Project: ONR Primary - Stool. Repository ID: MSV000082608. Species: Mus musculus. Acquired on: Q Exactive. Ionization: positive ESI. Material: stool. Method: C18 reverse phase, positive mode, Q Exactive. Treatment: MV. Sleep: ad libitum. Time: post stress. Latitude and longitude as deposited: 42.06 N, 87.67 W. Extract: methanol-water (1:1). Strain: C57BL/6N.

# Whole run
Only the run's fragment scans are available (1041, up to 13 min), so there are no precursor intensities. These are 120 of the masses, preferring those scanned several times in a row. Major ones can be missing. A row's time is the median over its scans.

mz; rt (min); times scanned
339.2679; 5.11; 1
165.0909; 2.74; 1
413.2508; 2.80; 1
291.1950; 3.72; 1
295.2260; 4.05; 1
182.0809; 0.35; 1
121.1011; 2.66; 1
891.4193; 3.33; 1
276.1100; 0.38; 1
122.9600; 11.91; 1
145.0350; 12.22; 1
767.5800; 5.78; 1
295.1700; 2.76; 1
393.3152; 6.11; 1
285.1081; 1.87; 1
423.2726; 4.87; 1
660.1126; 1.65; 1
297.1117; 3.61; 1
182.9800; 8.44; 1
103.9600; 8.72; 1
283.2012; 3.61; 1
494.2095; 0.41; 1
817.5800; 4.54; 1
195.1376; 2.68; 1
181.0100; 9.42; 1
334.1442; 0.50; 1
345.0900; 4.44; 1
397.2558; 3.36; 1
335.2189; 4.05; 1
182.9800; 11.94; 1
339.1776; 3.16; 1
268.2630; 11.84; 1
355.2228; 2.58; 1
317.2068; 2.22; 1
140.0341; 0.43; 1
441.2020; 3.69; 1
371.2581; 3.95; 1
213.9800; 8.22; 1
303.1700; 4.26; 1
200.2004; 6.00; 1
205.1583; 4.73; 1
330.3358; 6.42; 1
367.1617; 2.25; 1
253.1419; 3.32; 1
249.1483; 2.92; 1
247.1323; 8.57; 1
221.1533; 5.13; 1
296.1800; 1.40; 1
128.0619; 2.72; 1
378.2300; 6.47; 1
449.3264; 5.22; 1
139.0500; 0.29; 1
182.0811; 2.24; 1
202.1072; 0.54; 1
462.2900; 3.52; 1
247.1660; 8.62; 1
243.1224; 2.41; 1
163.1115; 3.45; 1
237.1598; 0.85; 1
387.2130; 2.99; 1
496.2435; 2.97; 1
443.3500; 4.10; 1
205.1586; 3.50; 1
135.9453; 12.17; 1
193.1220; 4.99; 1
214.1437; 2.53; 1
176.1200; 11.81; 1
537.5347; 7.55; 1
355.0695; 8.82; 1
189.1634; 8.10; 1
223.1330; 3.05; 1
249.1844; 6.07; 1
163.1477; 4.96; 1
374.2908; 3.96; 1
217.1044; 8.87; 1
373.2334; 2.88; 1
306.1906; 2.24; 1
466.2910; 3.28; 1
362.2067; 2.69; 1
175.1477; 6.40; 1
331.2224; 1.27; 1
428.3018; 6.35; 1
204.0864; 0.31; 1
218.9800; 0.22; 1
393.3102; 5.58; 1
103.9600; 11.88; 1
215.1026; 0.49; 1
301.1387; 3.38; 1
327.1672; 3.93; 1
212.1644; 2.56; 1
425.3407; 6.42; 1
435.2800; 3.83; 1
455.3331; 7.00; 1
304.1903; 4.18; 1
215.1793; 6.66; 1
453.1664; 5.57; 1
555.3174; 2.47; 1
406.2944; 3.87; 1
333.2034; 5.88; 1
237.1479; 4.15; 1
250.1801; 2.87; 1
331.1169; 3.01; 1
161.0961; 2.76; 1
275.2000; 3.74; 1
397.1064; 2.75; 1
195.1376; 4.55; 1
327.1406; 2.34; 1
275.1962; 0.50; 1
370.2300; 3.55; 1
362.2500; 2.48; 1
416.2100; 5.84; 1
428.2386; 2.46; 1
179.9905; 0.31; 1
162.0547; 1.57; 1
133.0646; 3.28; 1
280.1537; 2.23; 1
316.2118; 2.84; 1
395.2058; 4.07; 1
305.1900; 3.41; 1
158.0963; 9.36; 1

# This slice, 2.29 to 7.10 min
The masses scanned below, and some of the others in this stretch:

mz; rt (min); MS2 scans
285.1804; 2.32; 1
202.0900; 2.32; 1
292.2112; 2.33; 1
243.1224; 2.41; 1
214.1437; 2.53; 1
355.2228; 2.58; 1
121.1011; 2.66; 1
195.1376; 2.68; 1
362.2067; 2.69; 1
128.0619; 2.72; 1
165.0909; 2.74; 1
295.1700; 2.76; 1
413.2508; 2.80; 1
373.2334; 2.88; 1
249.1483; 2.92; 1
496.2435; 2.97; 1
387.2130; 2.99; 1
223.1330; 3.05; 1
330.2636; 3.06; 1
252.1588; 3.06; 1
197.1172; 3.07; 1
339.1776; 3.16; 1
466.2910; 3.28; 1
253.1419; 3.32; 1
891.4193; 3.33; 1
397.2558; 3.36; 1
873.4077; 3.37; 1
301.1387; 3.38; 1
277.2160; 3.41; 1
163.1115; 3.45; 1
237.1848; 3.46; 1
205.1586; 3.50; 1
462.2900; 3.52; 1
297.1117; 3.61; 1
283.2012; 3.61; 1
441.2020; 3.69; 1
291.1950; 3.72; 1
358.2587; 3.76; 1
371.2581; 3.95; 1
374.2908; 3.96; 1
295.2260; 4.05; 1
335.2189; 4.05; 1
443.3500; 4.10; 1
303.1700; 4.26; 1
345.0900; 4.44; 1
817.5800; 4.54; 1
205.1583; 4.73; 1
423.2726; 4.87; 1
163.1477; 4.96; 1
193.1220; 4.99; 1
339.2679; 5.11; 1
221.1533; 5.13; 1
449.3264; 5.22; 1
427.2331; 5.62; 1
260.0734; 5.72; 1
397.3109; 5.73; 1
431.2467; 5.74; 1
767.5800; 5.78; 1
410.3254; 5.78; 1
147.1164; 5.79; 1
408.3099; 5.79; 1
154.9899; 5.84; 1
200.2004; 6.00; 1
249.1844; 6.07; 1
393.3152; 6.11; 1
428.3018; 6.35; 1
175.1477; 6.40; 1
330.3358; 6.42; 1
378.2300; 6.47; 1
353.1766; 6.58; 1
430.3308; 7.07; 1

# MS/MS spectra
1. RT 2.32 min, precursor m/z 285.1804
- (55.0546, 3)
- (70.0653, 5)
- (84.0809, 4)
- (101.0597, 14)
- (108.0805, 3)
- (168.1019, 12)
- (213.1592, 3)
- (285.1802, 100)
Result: Tentative composition C14H25N2O4+.
Ranked candidates for C14H24N2O4 [M+H]+:
- 0.13 O=C(O)CCCCN=CCCC=NCCCCC(=O)O (in silico)
- 0.87 none of these
Peak assignments:
- 285.1802 = C14H25N2O4+ precursor
- 213.1592 = C11H21N2O2+ (C3H4O2 lost)
- 168.1019 = C9H14NO2+
- 108.0805 = C7H10N+
- 101.0597 = C5H9O2+
- 84.0809 = C5H10N+
- 70.0653 = C4H8N+
- 55.0546 = C4H7+

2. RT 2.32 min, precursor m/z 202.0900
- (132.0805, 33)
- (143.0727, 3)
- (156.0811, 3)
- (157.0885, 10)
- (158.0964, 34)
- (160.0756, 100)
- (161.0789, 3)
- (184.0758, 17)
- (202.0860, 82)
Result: Formula: undetermined. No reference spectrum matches.

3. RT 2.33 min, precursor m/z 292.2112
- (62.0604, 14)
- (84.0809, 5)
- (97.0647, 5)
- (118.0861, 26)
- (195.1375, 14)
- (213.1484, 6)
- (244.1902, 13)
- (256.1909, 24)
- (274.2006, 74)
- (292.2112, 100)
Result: Ion C14H30NO5+, likely [M+H]+ of C14H29NO5; structure open.
Peak assignments:
- 292.2112 = C14H30NO5+ precursor
- 274.2006 = C14H28NO4+ (H2O lost)
- 256.1909 = C14H26NO3+ (2 H2O lost)
- 244.1902 = C13H26NO3+ (CH4O2 lost)
- 213.1484 = C12H21O3+
- 195.1375 = C12H19O2+
- 118.0861 = C5H12NO2+
- 97.0647 = C6H9O+
- 84.0809 = C5H10N+
- 62.0604 = C2H8NO+

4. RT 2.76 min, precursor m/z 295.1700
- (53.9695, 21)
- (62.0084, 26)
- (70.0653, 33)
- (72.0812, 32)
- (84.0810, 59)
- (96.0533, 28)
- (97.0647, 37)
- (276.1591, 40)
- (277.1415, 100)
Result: Small ions: 97.0647 C6H9O+, 84.0810 C5H10N+, 72.0812 C4H10N+, 70.0653 C4H8N+. Formula: undetermined. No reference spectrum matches.

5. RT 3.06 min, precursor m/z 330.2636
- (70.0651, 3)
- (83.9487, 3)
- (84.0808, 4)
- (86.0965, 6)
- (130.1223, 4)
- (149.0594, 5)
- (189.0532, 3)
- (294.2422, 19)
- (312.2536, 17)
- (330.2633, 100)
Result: Ion C18H36NO4+, likely [M+H]+ of C18H35NO4; structure open.
Ranked candidates for C18H35NO4 [M+H]+:
- 0.06 CC1NC(CCCCCCCCCC(O)CC(=O)O)CCC1O
- 0.04 CC(O)C1CCC(CCCCCCCCCC(O)CC(=O)O)N1
- 0.90 none of these
Peak assignments:
- 330.2633 = C18H36NO4+ precursor
- 312.2536 = C18H34NO3+ (H2O lost)
- 294.2422 = C18H32NO2+ (2 H2O lost)
- 149.0594 = C9H9O2+
- 130.1223 = C7H16NO+
- 86.0965 = C5H12N+
- 84.0808 = C5H10N+
- 70.0651 = C4H8N+

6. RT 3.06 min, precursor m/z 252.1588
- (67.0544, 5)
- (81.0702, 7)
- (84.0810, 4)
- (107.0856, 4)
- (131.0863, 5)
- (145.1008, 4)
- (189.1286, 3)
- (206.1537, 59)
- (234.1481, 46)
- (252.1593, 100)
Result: Ion formula C14H22NO3+; adduct and structure open.
Peak assignments:
- 252.1593 = C14H22NO3+ precursor
- 234.1481 = C14H20NO2+ (H2O lost)
- 206.1537 = C13H20NO+ (CH2O2 lost)
- 145.1008 = C11H13+
- 131.0863 = C10H11+
- 107.0856 = C8H11+
- 84.0810 = C5H10N+
- 81.0702 = C6H9+
- 67.0544 = C5H7+

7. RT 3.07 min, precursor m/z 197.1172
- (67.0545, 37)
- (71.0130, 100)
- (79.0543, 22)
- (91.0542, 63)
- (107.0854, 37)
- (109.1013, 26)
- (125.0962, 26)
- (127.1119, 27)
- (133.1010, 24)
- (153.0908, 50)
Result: Ion formula C11H17O3+; adduct and structure open.
Peak assignments:
- 153.0908 = C9H13O2+ (C2H4O lost)
- 133.1010 = C10H13+ (CH2O2 + H2O lost)
- 127.1119 = C8H15O+ (C3H2O2 lost)
- 125.0962 = C8H13O+ (C3H4O2 lost)
- 109.1013 = C8H13+ (C3H4O3 lost)
- 107.0854 = C8H11+ (C3H6O3 lost)
- 91.0542 = C7H7+
- 79.0543 = C6H7+
- 71.0130 = C3H3O2+
- 67.0545 = C5H7+

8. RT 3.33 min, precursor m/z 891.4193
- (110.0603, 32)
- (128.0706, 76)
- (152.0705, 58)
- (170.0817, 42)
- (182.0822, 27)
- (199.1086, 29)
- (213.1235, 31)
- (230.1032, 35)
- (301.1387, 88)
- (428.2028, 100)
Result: Small ions: 152.0705 C8H10NO2+, 128.0706 C6H10NO2+, 110.0603 C6H8NO+. Formula: undetermined. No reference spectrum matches.

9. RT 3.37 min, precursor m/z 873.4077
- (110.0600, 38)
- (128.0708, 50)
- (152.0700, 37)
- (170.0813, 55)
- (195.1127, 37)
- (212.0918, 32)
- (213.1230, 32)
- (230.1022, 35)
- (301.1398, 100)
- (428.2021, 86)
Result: Small ions: 170.0813 C8H12NO3+, 128.0708 C6H10NO2+, 110.0600 C6H8NO+. Formula: undetermined. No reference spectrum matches.

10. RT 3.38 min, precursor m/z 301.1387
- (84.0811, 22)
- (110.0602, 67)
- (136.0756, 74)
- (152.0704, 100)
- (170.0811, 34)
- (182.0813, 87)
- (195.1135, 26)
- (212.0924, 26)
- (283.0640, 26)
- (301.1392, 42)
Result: Ion formula C13H21N2O6+; adduct and structure open.
Peak assignments:
- 301.1392 = C13H21N2O6+ precursor
- 212.0924 = C10H14NO4+ (C3H7NO2 lost)
- 195.1135 = C10H15N2O2+
- 182.0813 = C9H12NO3+
- 170.0811 = C8H12NO3+
- 152.0704 = C8H10NO2+
- 136.0756 = C8H10NO+
- 110.0602 = C6H8NO+
- 84.0811 = C5H10N+

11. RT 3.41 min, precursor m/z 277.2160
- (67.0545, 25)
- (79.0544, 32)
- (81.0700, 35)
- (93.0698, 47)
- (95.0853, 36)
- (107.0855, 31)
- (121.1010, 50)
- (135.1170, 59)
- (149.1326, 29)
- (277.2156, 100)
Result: [M+H-H2O]+ of FA 18:3;O, C18H30O3; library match, given at the level the spectrum supports. Only the carbons, unsaturation and extra oxygens of the chain are known.
Peak assignments:
- 277.2156 = C18H29O2+ precursor
- 149.1326 = C11H17+
- 135.1170 = C10H15+
- 121.1010 = C9H13+
- 107.0855 = C8H11+
- 95.0853 = C7H11+
- 93.0698 = C7H9+
- 81.0700 = C6H9+
- 79.0544 = C6H7+
- 67.0545 = C5H7+

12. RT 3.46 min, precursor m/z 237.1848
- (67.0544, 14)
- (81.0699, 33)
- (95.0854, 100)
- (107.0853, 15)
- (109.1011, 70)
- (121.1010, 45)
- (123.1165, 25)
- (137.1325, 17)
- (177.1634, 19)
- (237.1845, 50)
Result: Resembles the [M+H]+ spectrum of b-Caryophyllene oxide (C=C1CCC2OC2(C)CCC2C1CC2(C)C, m/z 221.1900); the precursor differs by +O. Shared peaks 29, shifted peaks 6. That gives C15H24O2 ([M+H]+). Suggests an extra oxygen (hydroxylated or oxidized form). The formula is firmer than the structure.
Peak assignments:
- 237.1845 = C15H25O2+ precursor
- 177.1634 = C13H21+ (C2H4O2 lost)
- 137.1325 = C10H17+
- 123.1165 = C9H15+
- 121.1010 = C9H13+
- 109.1011 = C8H13+
- 107.0853 = C8H11+
- 95.0854 = C7H11+
- 81.0699 = C6H9+
- 67.0544 = C5H7+

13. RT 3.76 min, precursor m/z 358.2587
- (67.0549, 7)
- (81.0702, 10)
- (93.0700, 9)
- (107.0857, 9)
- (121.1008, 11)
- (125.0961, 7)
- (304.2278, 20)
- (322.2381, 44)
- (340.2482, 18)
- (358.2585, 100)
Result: Ion C19H36NO5+, likely [M+H]+ of C19H35NO5; structure open.
Ranked candidates for C19H35NO5 [M+H]+:
- 0.17 CC1NC(C2CCC(CCCCC(O)CC(=O)O)C(O)C2)CCC1O (in silico)
- 0.83 none of these
Peak assignments:
- 358.2585 = C19H36NO5+ precursor
- 340.2482 = C19H34NO4+ (H2O lost)
- 322.2381 = C19H32NO3+ (2 H2O lost)
- 304.2278 = C19H30NO2+ (3 H2O lost)
- 125.0961 = C8H13O+
- 121.1008 = C9H13+
- 107.0857 = C8H11+
- 93.0700 = C7H9+
- 81.0702 = C6H9+
- 67.0549 = C5H7+

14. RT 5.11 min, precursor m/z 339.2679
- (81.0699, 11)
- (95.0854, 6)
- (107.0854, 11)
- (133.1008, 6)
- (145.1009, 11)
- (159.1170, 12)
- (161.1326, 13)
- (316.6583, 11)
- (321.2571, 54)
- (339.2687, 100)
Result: Tentative composition C24H35O+.
Peak assignments:
- 339.2687 = C24H35O+ precursor
- 321.2571 = C24H33+ (H2O lost)
- 161.1326 = C12H17+
- 159.1170 = C12H15+
- 145.1009 = C11H13+
- 133.1008 = C10H13+
- 107.0854 = C8H11+
- 95.0854 = C7H11+
- 81.0699 = C6H9+

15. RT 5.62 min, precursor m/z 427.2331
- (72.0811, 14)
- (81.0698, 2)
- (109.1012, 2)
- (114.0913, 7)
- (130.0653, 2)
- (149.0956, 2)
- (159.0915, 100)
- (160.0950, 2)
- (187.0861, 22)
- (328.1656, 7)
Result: Tentative composition C23H31N4O4+.
Peak assignments:
- 328.1656 = C18H22N3O3+ (C5H9NO lost)
- 187.0861 = C11H11N2O+
- 159.0915 = C10H11N2+
- 114.0913 = C6H12NO+
- 72.0811 = C4H10N+

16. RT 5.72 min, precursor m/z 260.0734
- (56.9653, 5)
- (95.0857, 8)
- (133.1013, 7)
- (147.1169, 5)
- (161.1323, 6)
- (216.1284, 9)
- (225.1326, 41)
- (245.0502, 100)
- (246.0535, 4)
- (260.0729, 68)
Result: Tentative composition C14H14NO2S+.
Peak assignments:
- 260.0729 = C14H14NO2S+ precursor
- 245.0502 = C13H11NO2S+•

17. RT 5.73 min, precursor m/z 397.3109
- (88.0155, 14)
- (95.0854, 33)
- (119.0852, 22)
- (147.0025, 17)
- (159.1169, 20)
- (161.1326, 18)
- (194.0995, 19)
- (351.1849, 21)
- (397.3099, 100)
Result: Tentative composition C27H41O2+. This scan alone may not settle the call.
Ranked candidates:
- 0.08 Calcitetrol, C=C1C(=CC=C2CCCC3(C)C2CCC3C(C)CCC(O)C(C)(C)O)CC(O)CC1O as [M+H-2H2O]+
- 0.07 C=C(C)C(=O)CCC(C)C1CCC2C3=CC=C4CC(O)CCC4(C)C3CCC21C as [M+H]+
- 0.07 C=C1CCC(O)CC1=CC=C1CCCC2(C)C1CCC2C(C)C=CC=C(C)CO as [M+H]+
- 0.06 C=C1C(=CC=C2CCCC3(C)C2CCC3C(C)CC#CC(C)(C)O)CCCC1O as [M+H]+
- 0.04 20S,23,24-trihydroxycholecalciferol, C=C1CCC(O)CC1=CC=C1CCCC2(C)C1CCC2C(C)(O)CC(O)C(O)C(C)C as [M+H-2H2O]+
- 0.68 none of these
Peak assignments:
- 397.3099 = C27H41O2+ precursor
- 161.1326 = C12H17+
- 159.1169 = C12H15+
- 119.0852 = C9H11+
- 95.0854 = C7H11+

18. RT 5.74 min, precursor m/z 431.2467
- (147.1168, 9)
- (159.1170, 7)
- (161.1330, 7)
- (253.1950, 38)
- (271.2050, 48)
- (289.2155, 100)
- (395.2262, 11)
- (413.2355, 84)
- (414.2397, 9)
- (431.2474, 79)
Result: Losses from the precursor: H2O to 413.2355, 2 H2O to 395.2262. Small ions: 159.1170 C12H15+, 147.1168 C11H15+. Ranked ion formulas (unconfirmed): C23H35N4O2S+, score 0.17. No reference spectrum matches.

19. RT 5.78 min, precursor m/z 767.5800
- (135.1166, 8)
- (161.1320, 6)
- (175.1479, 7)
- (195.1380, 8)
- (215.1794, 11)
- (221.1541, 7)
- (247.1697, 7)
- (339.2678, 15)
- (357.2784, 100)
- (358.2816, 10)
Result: [M+H]+ of C48H78O7; a weak lead is CC(CCC(=O)OC1CCC2(C)C(CCC3C2CC(O)C2(C)C(C(C)CCC(=O)O)CCC32)C1)C1CCC2C3CCC4CC(O)CCC4(C)C3CC(O)C12C or something close to it. Likely class: Steroids and steroid derivatives.
Peak assignments:
- 357.2784 = C24H37O2+
- 339.2678 = C24H35O+
- 247.1697 = C16H23O2+
- 221.1541 = C14H21O2+
- 215.1794 = C16H23+
- 195.1380 = C12H19O2+
- 175.1479 = C13H19+
- 161.1320 = C12H17+
- 135.1166 = C10H15+

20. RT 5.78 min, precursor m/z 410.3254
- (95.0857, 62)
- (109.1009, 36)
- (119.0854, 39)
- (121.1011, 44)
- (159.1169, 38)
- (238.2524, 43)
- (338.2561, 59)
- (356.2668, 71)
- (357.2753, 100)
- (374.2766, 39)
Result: Ion formula C24H44NO4+; adduct and structure open.
Peak assignments:
- 238.2524 = C16H32N+
- 159.1169 = C12H15+
- 121.1011 = C9H13+
- 119.0854 = C9H11+
- 109.1009 = C8H13+
- 95.0857 = C7H11+

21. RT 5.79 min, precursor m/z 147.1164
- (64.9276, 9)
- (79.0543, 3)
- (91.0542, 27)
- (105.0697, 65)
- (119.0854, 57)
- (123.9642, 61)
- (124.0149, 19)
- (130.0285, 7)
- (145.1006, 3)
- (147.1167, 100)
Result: Tentative composition C11H15+.
Peak assignments:
- 147.1167 = C11H15+ precursor
- 119.0854 = C9H11+ (C2H4 lost)
- 105.0697 = C8H9+ (C3H6 lost)
- 91.0542 = C7H7+ (C4H8 lost)
- 79.0543 = C6H7+ (C5H8 lost)

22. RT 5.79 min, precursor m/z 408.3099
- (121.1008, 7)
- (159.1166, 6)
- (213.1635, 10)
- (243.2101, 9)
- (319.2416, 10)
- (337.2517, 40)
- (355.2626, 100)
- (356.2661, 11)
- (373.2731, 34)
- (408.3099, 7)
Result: [M+NH4]+ of C24H38O4; a weak lead is 7alpha-hydroxy-3-oxo-5beta-cholan-24-oate, CC(CCC(=O)O)C1CCC2C3C(O)CC4CC(=O)CCC4(C)C3CCC12C or something close to it.
Peak assignments:
- 408.3099 = C24H42NO4+ precursor
- 373.2731 = C24H37O3+ (H2O + NH3 lost)
- 355.2626 = C24H35O2+ (2 H2O + NH3 lost)
- 337.2517 = C24H33O+
- 319.2416 = C24H31+
- 243.2101 = C18H27+
- 213.1635 = C16H21+
- 159.1166 = C12H15+
- 121.1008 = C9H13+

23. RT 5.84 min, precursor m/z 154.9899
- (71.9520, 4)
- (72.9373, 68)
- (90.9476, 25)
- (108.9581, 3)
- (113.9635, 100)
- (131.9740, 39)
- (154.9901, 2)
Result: Reads as inorganic or metal-containing ion.

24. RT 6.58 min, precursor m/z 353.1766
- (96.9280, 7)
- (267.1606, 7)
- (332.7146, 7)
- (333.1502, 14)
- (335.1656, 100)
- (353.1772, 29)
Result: Tentative composition C20H22FN4O+.
Peak assignments:
- 353.1772 = C20H22FN4O+ precursor
- 335.1656 = C20H20FN4+ (H2O lost)

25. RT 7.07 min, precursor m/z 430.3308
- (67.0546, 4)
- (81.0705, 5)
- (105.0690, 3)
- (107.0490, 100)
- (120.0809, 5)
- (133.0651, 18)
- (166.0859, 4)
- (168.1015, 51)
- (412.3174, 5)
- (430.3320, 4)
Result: Ion formula C27H44NO3+; adduct and structure open. Likely class: Benzene and substituted derivatives.
Peak assignments:
- 430.3320 = C27H44NO3+ precursor
- 168.1015 = C9H14NO2+
- 166.0859 = C9H12NO2+
- 133.0651 = C9H9O+
- 120.0809 = C8H10N+
- 107.0490 = C7H7O+
- 81.0705 = C6H9+
- 67.0546 = C5H7+

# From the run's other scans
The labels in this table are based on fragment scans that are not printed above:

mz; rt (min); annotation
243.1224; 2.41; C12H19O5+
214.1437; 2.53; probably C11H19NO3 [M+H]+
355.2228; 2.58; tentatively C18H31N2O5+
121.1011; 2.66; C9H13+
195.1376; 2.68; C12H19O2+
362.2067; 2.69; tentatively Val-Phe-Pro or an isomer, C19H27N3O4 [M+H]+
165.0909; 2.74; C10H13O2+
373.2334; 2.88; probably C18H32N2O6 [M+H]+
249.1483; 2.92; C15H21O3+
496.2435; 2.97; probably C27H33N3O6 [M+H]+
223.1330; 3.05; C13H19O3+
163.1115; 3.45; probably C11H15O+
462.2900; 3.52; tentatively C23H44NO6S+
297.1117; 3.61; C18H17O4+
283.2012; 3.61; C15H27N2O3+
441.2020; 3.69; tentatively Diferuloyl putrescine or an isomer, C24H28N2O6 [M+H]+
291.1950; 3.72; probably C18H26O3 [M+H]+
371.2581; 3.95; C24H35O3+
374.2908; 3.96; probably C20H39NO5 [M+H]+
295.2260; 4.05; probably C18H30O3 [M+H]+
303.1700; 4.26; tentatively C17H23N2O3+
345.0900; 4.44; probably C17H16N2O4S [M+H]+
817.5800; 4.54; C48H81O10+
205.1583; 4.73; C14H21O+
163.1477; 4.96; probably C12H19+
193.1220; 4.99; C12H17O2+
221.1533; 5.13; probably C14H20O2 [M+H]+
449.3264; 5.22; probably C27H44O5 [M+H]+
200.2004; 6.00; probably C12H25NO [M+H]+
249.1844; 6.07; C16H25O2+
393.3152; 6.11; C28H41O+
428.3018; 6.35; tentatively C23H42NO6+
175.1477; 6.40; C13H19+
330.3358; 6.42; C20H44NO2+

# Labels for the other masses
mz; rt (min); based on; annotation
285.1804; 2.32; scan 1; tentatively C14H25N2O4+
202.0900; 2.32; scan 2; unlabelled
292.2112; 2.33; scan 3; probably C14H29NO5 [M+H]+
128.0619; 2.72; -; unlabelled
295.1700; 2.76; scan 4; unlabelled
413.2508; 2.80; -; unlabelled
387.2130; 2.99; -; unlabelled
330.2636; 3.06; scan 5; probably C18H35NO4 [M+H]+
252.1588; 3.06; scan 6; C14H22NO3+
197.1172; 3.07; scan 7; C11H17O3+
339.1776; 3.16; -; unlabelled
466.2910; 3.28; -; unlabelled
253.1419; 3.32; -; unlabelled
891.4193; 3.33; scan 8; unlabelled
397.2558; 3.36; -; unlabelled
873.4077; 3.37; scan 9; unlabelled
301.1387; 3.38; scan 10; C13H21N2O6+
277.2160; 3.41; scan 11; putatively FA 18:3;O, C18H30O3 [M+H-H2O]+
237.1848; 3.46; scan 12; probably C15H24O2 [M+H]+
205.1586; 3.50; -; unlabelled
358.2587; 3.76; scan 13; probably C19H35NO5 [M+H]+
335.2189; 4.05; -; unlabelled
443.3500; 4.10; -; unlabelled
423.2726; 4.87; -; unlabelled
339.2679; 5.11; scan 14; tentatively C24H35O+
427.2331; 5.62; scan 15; tentatively C23H31N4O4+
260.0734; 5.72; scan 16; tentatively C14H14NO2S+
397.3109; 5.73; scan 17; tentatively C27H41O2+
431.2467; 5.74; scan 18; unlabelled
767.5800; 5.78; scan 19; tentatively CC(CCC(=O)OC1CCC2(C)C(CCC3C2CC(O)C2(C)C(C(C)CCC(=O)O)CCC32)C1)C1CCC2C3CCC4CC(O)CCC4(C)C3CC(O)C12C or an isomer, C48H78O7 [M+H]+
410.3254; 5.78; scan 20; C24H44NO4+
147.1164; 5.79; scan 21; tentatively C11H15+
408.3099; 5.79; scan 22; tentatively 7alpha-hydroxy-3-oxo-5beta-cholan-24-oate or an isomer, C24H38O4 [M+NH4]+
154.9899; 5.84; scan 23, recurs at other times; probably an inorganic or metal-containing ion (perhaps background, or a peak's tail)
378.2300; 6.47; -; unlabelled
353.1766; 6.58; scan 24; tentatively C20H22FN4O+
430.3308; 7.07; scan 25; C27H44NO3+